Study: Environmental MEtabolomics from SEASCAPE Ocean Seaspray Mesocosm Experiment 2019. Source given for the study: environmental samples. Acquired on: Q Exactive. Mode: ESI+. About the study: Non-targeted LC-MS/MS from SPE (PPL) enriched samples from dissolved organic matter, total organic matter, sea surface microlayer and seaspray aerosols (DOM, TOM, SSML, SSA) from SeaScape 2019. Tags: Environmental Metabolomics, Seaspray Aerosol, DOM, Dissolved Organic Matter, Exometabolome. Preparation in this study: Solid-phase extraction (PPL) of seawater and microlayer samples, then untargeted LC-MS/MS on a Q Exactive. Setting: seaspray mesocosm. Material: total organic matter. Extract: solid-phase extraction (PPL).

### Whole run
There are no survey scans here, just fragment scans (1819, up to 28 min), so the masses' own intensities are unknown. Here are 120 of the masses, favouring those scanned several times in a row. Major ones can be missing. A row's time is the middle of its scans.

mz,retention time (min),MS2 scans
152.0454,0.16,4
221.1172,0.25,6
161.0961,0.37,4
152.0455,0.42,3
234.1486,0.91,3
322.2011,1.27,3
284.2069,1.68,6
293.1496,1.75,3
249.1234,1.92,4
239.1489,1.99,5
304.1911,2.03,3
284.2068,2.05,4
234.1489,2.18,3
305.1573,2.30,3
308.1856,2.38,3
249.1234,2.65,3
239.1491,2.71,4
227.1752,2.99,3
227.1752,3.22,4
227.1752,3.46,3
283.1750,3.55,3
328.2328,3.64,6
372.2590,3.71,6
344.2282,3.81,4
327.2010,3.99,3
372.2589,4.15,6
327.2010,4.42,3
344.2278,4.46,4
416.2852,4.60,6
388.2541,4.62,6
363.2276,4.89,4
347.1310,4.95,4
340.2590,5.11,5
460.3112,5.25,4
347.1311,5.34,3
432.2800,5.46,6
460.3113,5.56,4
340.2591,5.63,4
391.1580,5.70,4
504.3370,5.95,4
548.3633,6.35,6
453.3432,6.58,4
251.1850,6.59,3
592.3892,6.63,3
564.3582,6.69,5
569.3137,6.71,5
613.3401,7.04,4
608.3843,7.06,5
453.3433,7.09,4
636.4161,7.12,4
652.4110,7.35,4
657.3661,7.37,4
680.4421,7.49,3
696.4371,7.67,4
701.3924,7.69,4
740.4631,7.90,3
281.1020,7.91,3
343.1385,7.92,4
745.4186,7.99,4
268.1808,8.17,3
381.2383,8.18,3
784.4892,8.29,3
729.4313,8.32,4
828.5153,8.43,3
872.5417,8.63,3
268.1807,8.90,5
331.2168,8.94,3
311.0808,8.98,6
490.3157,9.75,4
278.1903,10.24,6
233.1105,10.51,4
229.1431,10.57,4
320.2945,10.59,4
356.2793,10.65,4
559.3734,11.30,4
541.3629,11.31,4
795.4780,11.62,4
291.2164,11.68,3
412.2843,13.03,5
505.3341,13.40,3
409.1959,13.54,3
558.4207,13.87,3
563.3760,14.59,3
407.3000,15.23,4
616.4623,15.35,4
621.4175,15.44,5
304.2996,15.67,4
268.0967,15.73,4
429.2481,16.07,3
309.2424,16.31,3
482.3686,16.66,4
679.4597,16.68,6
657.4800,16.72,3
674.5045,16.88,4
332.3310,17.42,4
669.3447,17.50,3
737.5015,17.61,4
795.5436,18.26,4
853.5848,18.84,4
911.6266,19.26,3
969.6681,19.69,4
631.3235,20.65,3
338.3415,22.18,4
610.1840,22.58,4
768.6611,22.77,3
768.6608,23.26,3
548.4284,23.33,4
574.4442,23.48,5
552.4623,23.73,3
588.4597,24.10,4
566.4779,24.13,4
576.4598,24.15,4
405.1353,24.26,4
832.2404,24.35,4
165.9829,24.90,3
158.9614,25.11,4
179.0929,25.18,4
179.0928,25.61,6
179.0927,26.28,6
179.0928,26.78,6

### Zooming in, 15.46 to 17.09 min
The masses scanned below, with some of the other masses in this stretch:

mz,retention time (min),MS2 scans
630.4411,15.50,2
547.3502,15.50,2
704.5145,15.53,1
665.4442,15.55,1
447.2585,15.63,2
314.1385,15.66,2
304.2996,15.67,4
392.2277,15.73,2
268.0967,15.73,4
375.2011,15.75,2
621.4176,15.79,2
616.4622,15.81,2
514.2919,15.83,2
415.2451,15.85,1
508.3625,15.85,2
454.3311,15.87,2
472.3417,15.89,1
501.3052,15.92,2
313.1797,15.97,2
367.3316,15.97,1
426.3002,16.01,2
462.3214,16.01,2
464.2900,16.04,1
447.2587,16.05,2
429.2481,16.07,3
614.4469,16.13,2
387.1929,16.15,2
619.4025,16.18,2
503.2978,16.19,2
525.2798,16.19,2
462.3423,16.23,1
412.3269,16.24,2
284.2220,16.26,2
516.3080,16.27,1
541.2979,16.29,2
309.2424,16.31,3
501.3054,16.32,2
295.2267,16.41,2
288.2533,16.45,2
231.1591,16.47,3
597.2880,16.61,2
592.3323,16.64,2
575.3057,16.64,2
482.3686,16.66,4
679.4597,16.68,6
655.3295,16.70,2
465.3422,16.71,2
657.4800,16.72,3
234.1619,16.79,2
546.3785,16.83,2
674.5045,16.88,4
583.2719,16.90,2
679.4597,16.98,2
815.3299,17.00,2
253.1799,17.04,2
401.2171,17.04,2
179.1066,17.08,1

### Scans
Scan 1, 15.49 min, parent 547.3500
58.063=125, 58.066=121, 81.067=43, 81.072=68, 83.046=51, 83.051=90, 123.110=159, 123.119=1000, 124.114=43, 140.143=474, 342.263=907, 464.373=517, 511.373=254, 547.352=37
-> Mass differences fit HCl to 511.373. Fragments with one fitting formula: 140.143 C9H18N+. No formula scored well. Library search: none.

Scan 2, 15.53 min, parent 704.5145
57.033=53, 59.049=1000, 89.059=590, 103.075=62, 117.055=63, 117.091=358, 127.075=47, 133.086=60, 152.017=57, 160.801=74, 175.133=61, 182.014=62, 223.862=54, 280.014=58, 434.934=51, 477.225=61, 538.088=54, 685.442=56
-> Ion formula probably C34H74NO13+. The call may need more than this one scan. Confidence 0.62.
Fragment ions: m/z 175.133 C9H19O3+; m/z 133.086 C6H13O3+; m/z 127.075 C7H11O2+; m/z 117.091 C6H13O2+; m/z 117.055 C5H9O3+; m/z 103.075 C5H11O2+; m/z 89.059 C4H9O2+; m/z 59.049 C3H7O+; m/z 57.033 C3H5O+
Ranked candidates for C34H70O13 [M+NH4]+: 29% CCCCCCCCCCOCCOCCOCCOCCOCCOCCOCCOCCOCCOCCOCCOCCO; 71% something else

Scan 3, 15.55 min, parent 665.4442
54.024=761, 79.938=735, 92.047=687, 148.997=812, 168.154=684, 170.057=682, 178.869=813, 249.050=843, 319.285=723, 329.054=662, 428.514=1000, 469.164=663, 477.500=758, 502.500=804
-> Ion formula probably C32H66NaO12+. This ion alone may not settle the call.

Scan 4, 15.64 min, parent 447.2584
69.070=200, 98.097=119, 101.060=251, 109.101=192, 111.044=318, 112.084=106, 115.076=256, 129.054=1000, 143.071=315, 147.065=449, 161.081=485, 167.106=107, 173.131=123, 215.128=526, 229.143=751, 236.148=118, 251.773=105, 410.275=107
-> Ion C22H39O9+, likely [M+H]+ of C22H38O9; structure open. Confidence 0.72.
Fragment ions: m/z 229.143 C12H21O4+; m/z 215.128 C11H19O4+; m/z 173.131 C13H17+; m/z 167.106 C10H15O2+; m/z 161.081 C7H13O4+; m/z 147.065 C6H11O4+; m/z 143.071 C7H11O3+; m/z 129.054 C6H9O3+; m/z 115.076 C6H11O2+; m/z 111.044 C6H7O2+; m/z 109.101 C8H13+; m/z 101.060 C5H9O2+; m/z 69.070 C5H9+

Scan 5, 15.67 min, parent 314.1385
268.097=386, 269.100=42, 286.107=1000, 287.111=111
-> Likely Coumarin 314, CCOC(=O)c1cc2cc3c4c(c2oc1=O)CCCN4CCC3 (C18H19NO4, [M+H]+). Confidence 0.86.
Fragment ions: m/z 286.107 C16H16NO4+ (C2H4 lost); m/z 268.097 C16H14NO3+ (C2H6O lost)
Ranked candidates for C18H19NO4 [M+H]+: 86% Coumarin 314, CCOC(=O)c1cc2cc3c4c(c2oc1=O)CCCN4CCC3; 14% something else

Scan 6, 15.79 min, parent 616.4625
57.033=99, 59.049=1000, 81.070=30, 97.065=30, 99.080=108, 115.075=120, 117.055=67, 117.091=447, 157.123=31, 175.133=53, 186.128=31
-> Likely PPG (10), CC(O)COC(C)COC(C)COC(C)COC(C)COC(C)COC(C)COC(C)COC(C)COC(C)CO (C30H62O11, [M+NH4]+). Confidence 0.79. Class: Organooxygen compounds.
Fragment ions: m/z 175.133 C9H19O3+; m/z 117.091 C6H13O2+; m/z 117.055 C5H9O3+; m/z 115.075 C6H11O2+; m/z 99.080 C6H11O+; m/z 59.049 C3H7O+; m/z 57.033 C3H5O+
Ranked candidates for C30H62O11 [M+NH4]+: 79% PPG (10), CC(O)COC(C)COC(C)COC(C)COC(C)COC(C)COC(C)COC(C)COC(C)COC(C)CO; 6% CC(O)COC(C)COC(C)COC(C)COC(C)COCC(C)OCC(C)OCC(C)OCC(C)OCC(C)O; 15% something else

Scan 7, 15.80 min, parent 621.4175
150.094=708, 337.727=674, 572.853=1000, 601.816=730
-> Elutes with scan 6, and together they fit one molecule, C30H62O11, as [M+NH4]+ there and [M+Na]+ here. So this ion is probably C30H62NaO11+.

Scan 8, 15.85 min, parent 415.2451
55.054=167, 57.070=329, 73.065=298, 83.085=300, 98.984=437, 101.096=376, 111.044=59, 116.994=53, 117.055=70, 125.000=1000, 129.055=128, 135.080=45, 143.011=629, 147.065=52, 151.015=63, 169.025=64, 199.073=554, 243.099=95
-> Ion C18H40O8P+, likely [M+H]+ of C18H39O8P; structure open. Confidence 0.97. Class: Organic phosphoric acids and derivatives.
Fragment ions: m/z 243.099 C8H20O6P+; m/z 199.073 C6H16O5P+; m/z 169.025 C4H10O5P+; m/z 151.015 C4H8O4P+; m/z 147.065 C6H11O4+; m/z 143.011 C2H8O5P+; m/z 135.080 C9H11O+; m/z 129.055 C6H9O3+; m/z 125.000 C2H6O4P+; m/z 117.055 C5H9O3+; m/z 111.044 C6H7O2+; m/z 101.096 C6H13O+; m/z 98.984 H4O4P+; m/z 83.085 C6H11+; m/z 73.065 C4H9O+; m/z 57.070 C4H9+; m/z 55.054 C4H7+
Ranked candidates for C18H39O8P [M+H]+: 20% bis(2-butoxyethyl) 2-(3-hydroxybutoxy)ethyl phosphate, CCCCOCCOP(=O)(OCCOCCCC)OCCOCCC(C)O; 11% bis(2-butoxyethyl) 2-(4-hydroxybutoxy)ethyl phosphate, CCCCOCCOP(=O)(OCCOCCCC)OCCOCCCCO; 3% bis(2-butoxyethyl) 2-(2-hydroxybutoxy)ethyl phosphate, CCCCOCCOP(=O)(OCCOCCCC)OCCOCC(O)CC (in silico); 3% bis(2-butoxyethyl) 2-(1-hydroxybutoxy)ethyl phosphate, CCCCOCCOP(=O)(OCCOCCCC)OCCOC(O)CCC; 63% something else

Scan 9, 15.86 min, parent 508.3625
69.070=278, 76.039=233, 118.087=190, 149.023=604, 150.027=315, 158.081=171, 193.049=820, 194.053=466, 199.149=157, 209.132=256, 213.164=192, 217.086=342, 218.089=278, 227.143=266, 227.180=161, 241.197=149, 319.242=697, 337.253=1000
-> Composition C29H50NO6+; not identified further. Confidence 0.99. Class: Steroids and steroid derivatives.
Fragment ions: m/z 227.180 C17H23+; m/z 227.143 C16H19O+; m/z 217.086 C13H13O3+; m/z 213.164 C16H21+; m/z 209.132 C16H17+; m/z 199.149 C15H19+; m/z 193.049 C10H9O4+; m/z 158.081 C7H12NO3+; m/z 149.023 C8H5O3+; m/z 118.087 C5H12NO2+; m/z 76.039 C2H6NO2+; m/z 69.070 C5H9+

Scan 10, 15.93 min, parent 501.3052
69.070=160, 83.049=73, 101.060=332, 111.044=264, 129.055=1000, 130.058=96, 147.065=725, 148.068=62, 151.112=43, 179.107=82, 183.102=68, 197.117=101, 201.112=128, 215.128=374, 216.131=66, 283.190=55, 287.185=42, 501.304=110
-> Ion formula probably C26H45O9+. Confidence 0.70.
Fragment ions: m/z 501.304 C26H45O9+ precursor; m/z 287.185 C15H27O5+; m/z 283.190 C16H27O4+; m/z 215.128 C11H19O4+; m/z 201.112 C10H17O4+; m/z 197.117 C11H17O3+; m/z 183.102 C10H15O3+; m/z 179.107 C11H15O2+; m/z 151.112 C10H15O+; m/z 147.065 C6H11O4+; m/z 129.055 C6H9O3+; m/z 111.044 C6H7O2+; m/z 101.060 C5H9O2+; m/z 83.049 C5H7O+; m/z 69.070 C5H9+

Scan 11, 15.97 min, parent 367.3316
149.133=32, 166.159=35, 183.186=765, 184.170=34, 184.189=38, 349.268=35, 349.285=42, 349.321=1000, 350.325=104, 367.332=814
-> Likely 1,13-diazacyclotetracosane-2,14-dione, O=C1CCCCCCCCCCNC(=O)CCCCCCCCCCN1 (C22H42N2O2, [M+H]+). Confidence 0.76.
Fragment ions: m/z 367.332 C22H43N2O2+ precursor; m/z 349.321 C22H41N2O+ (H2O lost); m/z 183.186 C11H23N2+
Ranked candidates for C22H42N2O2 [M+H]+: 76% 1,13-diazacyclotetracosane-2,14-dione, O=C1CCCCCCCCCCNC(=O)CCCCCCCCCCN1; 24% something else

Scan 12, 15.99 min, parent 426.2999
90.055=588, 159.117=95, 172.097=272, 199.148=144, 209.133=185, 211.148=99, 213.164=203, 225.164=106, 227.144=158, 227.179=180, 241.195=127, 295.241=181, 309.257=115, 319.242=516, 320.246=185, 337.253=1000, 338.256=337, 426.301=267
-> Ion C27H40NO3+, likely [M+H-2H2O]+ of C27H43NO5; structure open. Confidence 0.90. Class: Steroids and steroid derivatives.
Fragment ions: m/z 426.301 C27H40NO3+ precursor; m/z 337.253 C24H33O+ (C3H7NO2 lost); m/z 319.242 C24H31+; m/z 309.257 C23H33+; m/z 295.241 C22H31+; m/z 241.195 C18H25+; m/z 227.179 C17H23+; m/z 227.144 C16H19O+; m/z 225.164 C17H21+; m/z 213.164 C16H21+; m/z 211.148 C16H19+; m/z 209.133 C16H17+; m/z 199.148 C15H19+; m/z 172.097 C8H14NO3+; m/z 159.117 C12H15+; m/z 90.055 C3H8NO2+

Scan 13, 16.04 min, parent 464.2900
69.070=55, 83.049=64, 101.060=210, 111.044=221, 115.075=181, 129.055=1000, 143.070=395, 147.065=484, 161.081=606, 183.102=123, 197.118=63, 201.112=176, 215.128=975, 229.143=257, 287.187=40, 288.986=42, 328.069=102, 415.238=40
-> Fragments with one fitting formula: 161.081 C7H13O4+, 147.065 C6H11O4+, 143.070 C7H11O3+, 129.055 C6H9O3+, 115.075 C6H11O2+, 111.044 C6H7O2+, 101.060 C5H9O2+, 83.049 C5H7O+, 69.070 C5H9+. No formula scored well. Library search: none.

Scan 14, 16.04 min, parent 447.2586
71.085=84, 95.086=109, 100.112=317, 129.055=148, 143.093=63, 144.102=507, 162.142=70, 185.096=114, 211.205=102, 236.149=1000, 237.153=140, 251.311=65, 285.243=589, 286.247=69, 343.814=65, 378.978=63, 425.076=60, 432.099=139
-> Ion formula probably C22H39O9+. This scan alone may not settle the call.

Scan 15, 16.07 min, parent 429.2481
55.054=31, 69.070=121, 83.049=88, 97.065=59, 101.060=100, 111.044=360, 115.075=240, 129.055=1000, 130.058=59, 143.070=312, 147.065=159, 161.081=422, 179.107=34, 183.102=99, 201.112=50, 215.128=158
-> Ion C22H37O8+, likely [M+H]+ of C22H36O8; structure open. Confidence 0.75.
Fragment ions: m/z 215.128 C11H19O4+; m/z 201.112 C10H17O4+; m/z 183.102 C10H15O3+; m/z 161.081 C7H13O4+; m/z 147.065 C6H11O4+; m/z 143.070 C7H11O3+; m/z 129.055 C6H9O3+; m/z 115.075 C6H11O2+; m/z 111.044 C6H7O2+; m/z 101.060 C5H9O2+; m/z 97.065 C6H9O+; m/z 83.049 C5H7O+; m/z 69.070 C5H9+
Ranked candidates for C22H36O8 [M+H]+: 26% CC1(C)COC(=O)CCCCC(=O)OCC(C)(C)COC(=O)CCCCC(=O)OC1; 4% CC1OC(=O)CCCCCC(=O)OC(C)C(C)OC(=O)CCCCCC(=O)OC1C; 70% something else

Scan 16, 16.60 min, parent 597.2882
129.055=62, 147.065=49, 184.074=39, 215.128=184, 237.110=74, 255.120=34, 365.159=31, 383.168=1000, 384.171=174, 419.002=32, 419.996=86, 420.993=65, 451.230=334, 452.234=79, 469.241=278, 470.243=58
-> Ion C28H46NaO12+, likely [M+Na]+ of C28H46O12; structure open. Confidence 0.99. Class: Carboxylic acids and derivatives.
Fragment ions: m/z 469.241 C22H38NaO9+; m/z 451.230 C22H36NaO8+; m/z 383.168 C17H28NaO8+; m/z 237.110 C11H18NaO4+; m/z 215.128 C11H19O4+; m/z 147.065 C6H11O4+; m/z 129.055 C6H9O3+
Ranked candidates for C28H46O12 [M+Na]+: 14% CC(C)(COC(=O)CCCCC(=O)O)COC(=O)CCCCC(=O)OCC(C)(C)COC(=O)CCCCC(=O)O (in silico); 4% CCC(COC(=O)CCCCC(=O)O)COC(=O)CCCCC(=O)OCC(CC)COC(=O)CCCCC(=O)O (in silico); 82% something else

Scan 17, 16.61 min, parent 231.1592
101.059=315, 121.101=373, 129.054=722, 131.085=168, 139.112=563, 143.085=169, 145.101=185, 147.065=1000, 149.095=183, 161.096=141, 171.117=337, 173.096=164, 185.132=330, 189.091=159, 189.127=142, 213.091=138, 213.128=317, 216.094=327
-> Ion C12H23O4+, likely [M+H]+ of C12H22O4; structure open. Confidence 0.97. Class: Fatty Acyls.
Fragment ions: m/z 161.096 C11H13O+; m/z 149.095 C10H13O+; m/z 147.065 C6H11O4+ (C6H12 lost); m/z 145.101 C11H13+; m/z 143.085 C11H11+; m/z 139.112 C9H15O+ (C3H8O3 lost); m/z 131.085 C10H11+; m/z 129.054 C6H9O3+; m/z 121.101 C9H13+; m/z 101.059 C5H9O2+
Ranked candidates for C12H22O4 [M+H]+: 47% Diisopropyl adipate, CC(C)OC(=O)CCCCC(=O)OC(C)C; 53% something else

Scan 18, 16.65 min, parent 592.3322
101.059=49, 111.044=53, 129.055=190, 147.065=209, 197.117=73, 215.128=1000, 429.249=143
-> Elutes with scan 16, and together they fit one molecule, C28H46O12, as [M+Na]+ there and [M+NH4]+ here. That would make the ion C28H50NO12+.
Fragment ions: m/z 429.249 C22H37O8+; m/z 215.128 C11H19O4+; m/z 197.117 C11H17O3+; m/z 147.065 C6H11O4+; m/z 129.055 C6H9O3+; m/z 111.044 C6H7O2+; m/z 101.059 C5H9O2+
Ranked candidates for C28H46O12 [M+NH4]+: 22% CC(C)(COC(=O)CCCCC(=O)O)COC(=O)CCCCC(=O)OCC(C)(C)COC(=O)CCCCC(=O)O (in silico); 78% something else

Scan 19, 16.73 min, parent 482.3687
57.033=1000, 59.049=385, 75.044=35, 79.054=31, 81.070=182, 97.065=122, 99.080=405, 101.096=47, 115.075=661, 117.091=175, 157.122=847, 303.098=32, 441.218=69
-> Ion C24H52NO8+, likely [M+NH4]+ of C24H48O8; structure open. Confidence 0.89. Class: Organooxygen compounds.
Fragment ions: m/z 157.122 C9H17O2+; m/z 117.091 C6H13O2+; m/z 115.075 C6H11O2+; m/z 101.096 C6H13O+; m/z 99.080 C6H11O+; m/z 97.065 C6H9O+; m/z 81.070 C6H9+; m/z 59.049 C3H7O+; m/z 57.033 C3H5O+
Ranked candidates for C24H48O8 [M+NH4]+: 22% C=CCOCC(C)OCC(C)OCC(C)OCC(C)OCC(C)OCC(C)OCC(C)O (in silico); 78% something else

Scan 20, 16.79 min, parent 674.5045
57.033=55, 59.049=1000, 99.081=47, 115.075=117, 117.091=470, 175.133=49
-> [M+NH4]+ of C33H68O12: PPG (11), CC(O)COC(C)COC(C)COC(C)COC(C)COC(C)COC(C)COC(C)COC(C)COC(C)COC(C)CO. Confidence 0.93. Class: Organooxygen compounds.
Fragment ions: m/z 175.133 C9H19O3+; m/z 117.091 C6H13O2+; m/z 115.075 C6H11O2+; m/z 99.081 C6H11O+; m/z 59.049 C3H7O+; m/z 57.033 C3H5O+
Ranked candidates for C33H68O12 [M+NH4]+: 93% PPG (11), CC(O)COC(C)COC(C)COC(C)COC(C)COC(C)COC(C)COC(C)COC(C)COC(C)COC(C)CO; 7% something else

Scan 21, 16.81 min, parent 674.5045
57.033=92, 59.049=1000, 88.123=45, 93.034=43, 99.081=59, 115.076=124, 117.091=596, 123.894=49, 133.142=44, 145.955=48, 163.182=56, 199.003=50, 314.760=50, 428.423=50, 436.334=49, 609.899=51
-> [M+NH4]+ of C33H68O12: PPG (11), CC(O)COC(C)COC(C)COC(C)COC(C)COC(C)COC(C)COC(C)COC(C)COC(C)COC(C)CO. Confidence 0.90. Class: Organooxygen compounds.
Fragment ions: m/z 117.091 C6H13O2+; m/z 115.076 C6H11O2+; m/z 99.081 C6H11O+; m/z 93.034 C6H5O+; m/z 59.049 C3H7O+; m/z 57.033 C3H5O+
Ranked candidates for C33H68O12 [M+NH4]+: 90% PPG (11), CC(O)COC(C)COC(C)COC(C)COC(C)COC(C)COC(C)COC(C)COC(C)COC(C)COC(C)CO; 10% something else

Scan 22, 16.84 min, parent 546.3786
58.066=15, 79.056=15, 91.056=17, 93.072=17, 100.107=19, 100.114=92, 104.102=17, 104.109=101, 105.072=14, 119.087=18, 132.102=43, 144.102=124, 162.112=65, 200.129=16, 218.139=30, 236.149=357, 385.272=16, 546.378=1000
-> Lipid: LDGTS 22:6 (C32H51NO6, [M+H]+).
Fragment ions: m/z 546.378 C32H52NO6+ precursor; m/z 385.272 C25H37O3+; m/z 236.149 C10H22NO5+; m/z 218.139 C10H20NO4+; m/z 162.112 C7H16NO3+; m/z 144.102 C7H14NO2+; m/z 132.102 C6H14NO2+

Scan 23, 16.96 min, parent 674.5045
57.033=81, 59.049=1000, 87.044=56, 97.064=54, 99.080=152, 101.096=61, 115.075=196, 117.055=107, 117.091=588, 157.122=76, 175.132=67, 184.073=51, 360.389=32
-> [M+NH4]+ of C33H68O12: PPG (11), CC(O)COC(C)COC(C)COC(C)COC(C)COC(C)COC(C)COC(C)COC(C)COC(C)COC(C)CO. Confidence 0.91. Class: Organooxygen compounds.
Fragment ions: m/z 175.132 C9H19O3+; m/z 157.122 C9H17O2+; m/z 117.091 C6H13O2+; m/z 117.055 C5H9O3+; m/z 115.075 C6H11O2+; m/z 101.096 C6H13O+; m/z 99.080 C6H11O+; m/z 97.064 C6H9O+; m/z 87.044 C4H7O2+; m/z 59.049 C3H7O+; m/z 57.033 C3H5O+
Ranked candidates for C33H68O12 [M+NH4]+: 91% PPG (11), CC(O)COC(C)COC(C)COC(C)COC(C)COC(C)COC(C)COC(C)COC(C)COC(C)COC(C)CO; 9% something else

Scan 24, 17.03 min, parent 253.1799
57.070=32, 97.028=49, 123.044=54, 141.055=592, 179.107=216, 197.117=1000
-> Ion C15H25O3+, likely [M+H]+ of C15H24O3; structure open. Confidence 0.95.
Fragment ions: m/z 197.117 C11H17O3+ (C4H8 lost); m/z 179.107 C11H15O2+ (C4H10O lost); m/z 141.055 C7H9O3+; m/z 123.044 C7H7O2+; m/z 97.028 C5H5O2+
Ranked candidates for C15H24O3 [M+H]+: 9% 5,7-ditert-butyl-8-oxabicyclo[3.2.1]octane-3,6-dione, CC(C)(C)C1C(=O)C2(C(C)(C)C)CC(=O)CC1O2; 4% CC(C)(C)CC(=O)C=CC=CC(=O)OC(C)(C)C (in silico); 87% something else

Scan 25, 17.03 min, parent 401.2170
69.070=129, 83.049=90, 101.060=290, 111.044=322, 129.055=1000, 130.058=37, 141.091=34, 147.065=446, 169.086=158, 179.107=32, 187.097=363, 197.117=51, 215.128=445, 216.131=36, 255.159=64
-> Ion C20H33O8+, likely [M+H]+ of C20H32O8; structure open. Confidence 0.95.
Fragment ions: m/z 255.159 C14H23O4+; m/z 215.128 C11H19O4+; m/z 197.117 C11H17O3+; m/z 187.097 C9H15O4+; m/z 169.086 C9H13O3+; m/z 147.065 C6H11O4+; m/z 129.055 C6H9O3+; m/z 111.044 C6H7O2+; m/z 101.060 C5H9O2+; m/z 83.049 C5H7O+; m/z 69.070 C5H9+

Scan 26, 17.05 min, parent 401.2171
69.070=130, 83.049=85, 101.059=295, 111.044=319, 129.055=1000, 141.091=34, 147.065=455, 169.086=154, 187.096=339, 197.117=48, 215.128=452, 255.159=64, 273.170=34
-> Ion C20H33O8+, likely [M+H]+ of C20H32O8; structure open. Confidence 0.95.
Fragment ions: m/z 255.159 C14H23O4+; m/z 215.128 C11H19O4+; m/z 197.117 C11H17O3+; m/z 187.096 C9H15O4+; m/z 169.086 C9H13O3+; m/z 147.065 C6H11O4+; m/z 129.055 C6H9O3+; m/z 111.044 C6H7O2+; m/z 101.059 C5H9O2+; m/z 83.049 C5H7O+; m/z 69.070 C5H9+

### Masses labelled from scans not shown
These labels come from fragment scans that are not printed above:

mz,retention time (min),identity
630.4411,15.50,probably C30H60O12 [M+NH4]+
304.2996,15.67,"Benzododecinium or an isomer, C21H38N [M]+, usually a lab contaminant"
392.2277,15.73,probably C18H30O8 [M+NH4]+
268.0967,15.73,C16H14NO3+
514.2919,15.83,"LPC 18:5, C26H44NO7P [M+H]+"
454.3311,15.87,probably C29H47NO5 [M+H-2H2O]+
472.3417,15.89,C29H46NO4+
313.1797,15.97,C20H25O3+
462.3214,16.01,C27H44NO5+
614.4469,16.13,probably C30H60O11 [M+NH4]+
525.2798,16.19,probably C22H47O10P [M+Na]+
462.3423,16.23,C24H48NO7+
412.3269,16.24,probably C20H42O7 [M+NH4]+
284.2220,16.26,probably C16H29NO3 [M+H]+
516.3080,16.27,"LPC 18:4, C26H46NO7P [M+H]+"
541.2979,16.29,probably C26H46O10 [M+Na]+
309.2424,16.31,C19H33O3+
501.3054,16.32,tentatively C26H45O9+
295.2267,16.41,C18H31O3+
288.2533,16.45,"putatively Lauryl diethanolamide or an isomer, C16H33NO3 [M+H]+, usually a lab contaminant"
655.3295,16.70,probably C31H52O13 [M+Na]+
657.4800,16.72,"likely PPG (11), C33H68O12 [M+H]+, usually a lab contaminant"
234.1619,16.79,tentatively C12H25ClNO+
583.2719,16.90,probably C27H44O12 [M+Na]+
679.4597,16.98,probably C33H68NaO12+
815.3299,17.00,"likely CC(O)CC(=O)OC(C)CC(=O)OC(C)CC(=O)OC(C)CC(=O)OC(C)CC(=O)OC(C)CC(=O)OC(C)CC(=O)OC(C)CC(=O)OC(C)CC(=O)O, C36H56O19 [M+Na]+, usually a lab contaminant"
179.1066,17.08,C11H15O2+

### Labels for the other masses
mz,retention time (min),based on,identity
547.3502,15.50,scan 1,unknown
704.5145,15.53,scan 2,tentatively C34H74NO13+
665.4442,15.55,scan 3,tentatively C32H66NaO12+
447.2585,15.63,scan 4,probably C22H38O9 [M+H]+
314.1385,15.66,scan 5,"likely Coumarin 314, C18H19NO4 [M+H]+, usually a lab contaminant"
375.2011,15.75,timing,probably [M+H]+ of the molecule that gives 392.2277 (C18H30O8)
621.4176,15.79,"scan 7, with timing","probably [M+Na]+ of the molecule that gives 616.4622 (likely PPG (10)), usually a lab contaminant"
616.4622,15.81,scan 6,"likely PPG (10), C30H62O11 [M+NH4]+, usually a lab contaminant"
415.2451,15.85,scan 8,probably C18H39O8P [M+H]+
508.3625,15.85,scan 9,C29H50NO6+
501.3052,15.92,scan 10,tentatively C26H45O9+
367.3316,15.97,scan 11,"likely 1,13-diazacyclotetracosane-2,14-dione, C22H42N2O2 [M+H]+, usually a lab contaminant"
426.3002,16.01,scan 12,probably C27H43NO5 [M+H-2H2O]+
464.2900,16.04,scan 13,unknown
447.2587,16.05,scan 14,tentatively C22H39O9+
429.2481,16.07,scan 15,probably C22H36O8 [M+H]+
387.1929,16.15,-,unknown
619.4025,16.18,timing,probably [M+Na]+ of the molecule that gives 614.4469 (C30H60O11)
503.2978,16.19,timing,probably [M+H]+ of the molecule that gives 525.2798 (C22H47O10P)
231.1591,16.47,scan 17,probably C12H22O4 [M+H]+
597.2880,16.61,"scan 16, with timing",probably [M+Na]+ of the molecule that gives 592.3323 (C28H46O12)
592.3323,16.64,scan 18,probably C28H46O12 [M+NH4]+
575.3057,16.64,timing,probably [M+H]+ of the molecule that gives 592.3323 (C28H46O12)
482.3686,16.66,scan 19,probably C24H48O8 [M+NH4]+
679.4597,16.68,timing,"probably [M+Na]+ of the molecule that gives 657.4800 (likely PPG (11)), usually a lab contaminant"
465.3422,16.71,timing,probably [M+H]+ of the molecule that gives 482.3686 (C24H48O8)
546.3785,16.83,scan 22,"LDGTS 22:6, C32H51NO6 [M+H]+"
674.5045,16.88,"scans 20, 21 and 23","PPG (11), C33H68O12 [M+NH4]+, usually a lab contaminant"
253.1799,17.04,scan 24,probably C15H24O3 [M+H]+
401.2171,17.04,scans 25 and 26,probably C20H32O8 [M+H]+

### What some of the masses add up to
- At 15.73 min, 2 masses probably come from one molecule, C18H30O8: 392.2277 [M+NH4]+ and 375.2011 [M+H]+.
- At 15.81 min, 2 masses probably come from one molecule, likely PPG (10) (C30H62O11), usually a lab contaminant: 616.4622 [M+NH4]+ and 621.4176 [M+Na]+.
- At 16.13 min, 2 masses probably come from one molecule, C30H60O11: 614.4469 [M+NH4]+ and 619.4025 [M+Na]+.
- At 16.19 min, 2 masses probably come from one molecule, C22H47O10P: 525.2798 [M+Na]+ and 503.2978 [M+H]+.
- At 16.64 min, 3 masses probably come from one molecule, C28H46O12: 592.3323 [M+NH4]+, 575.3057 [M+H]+ and 597.2880 [M+Na]+.
- At 16.66 min, 2 masses probably come from one molecule, C24H48O8: 482.3686 [M+NH4]+ and 465.3422 [M+H]+.
- At 16.72 min, 2 masses probably come from one molecule, likely PPG (11) (C33H68O12), usually a lab contaminant: 657.4800 [M+H]+ and 679.4597 [M+Na]+.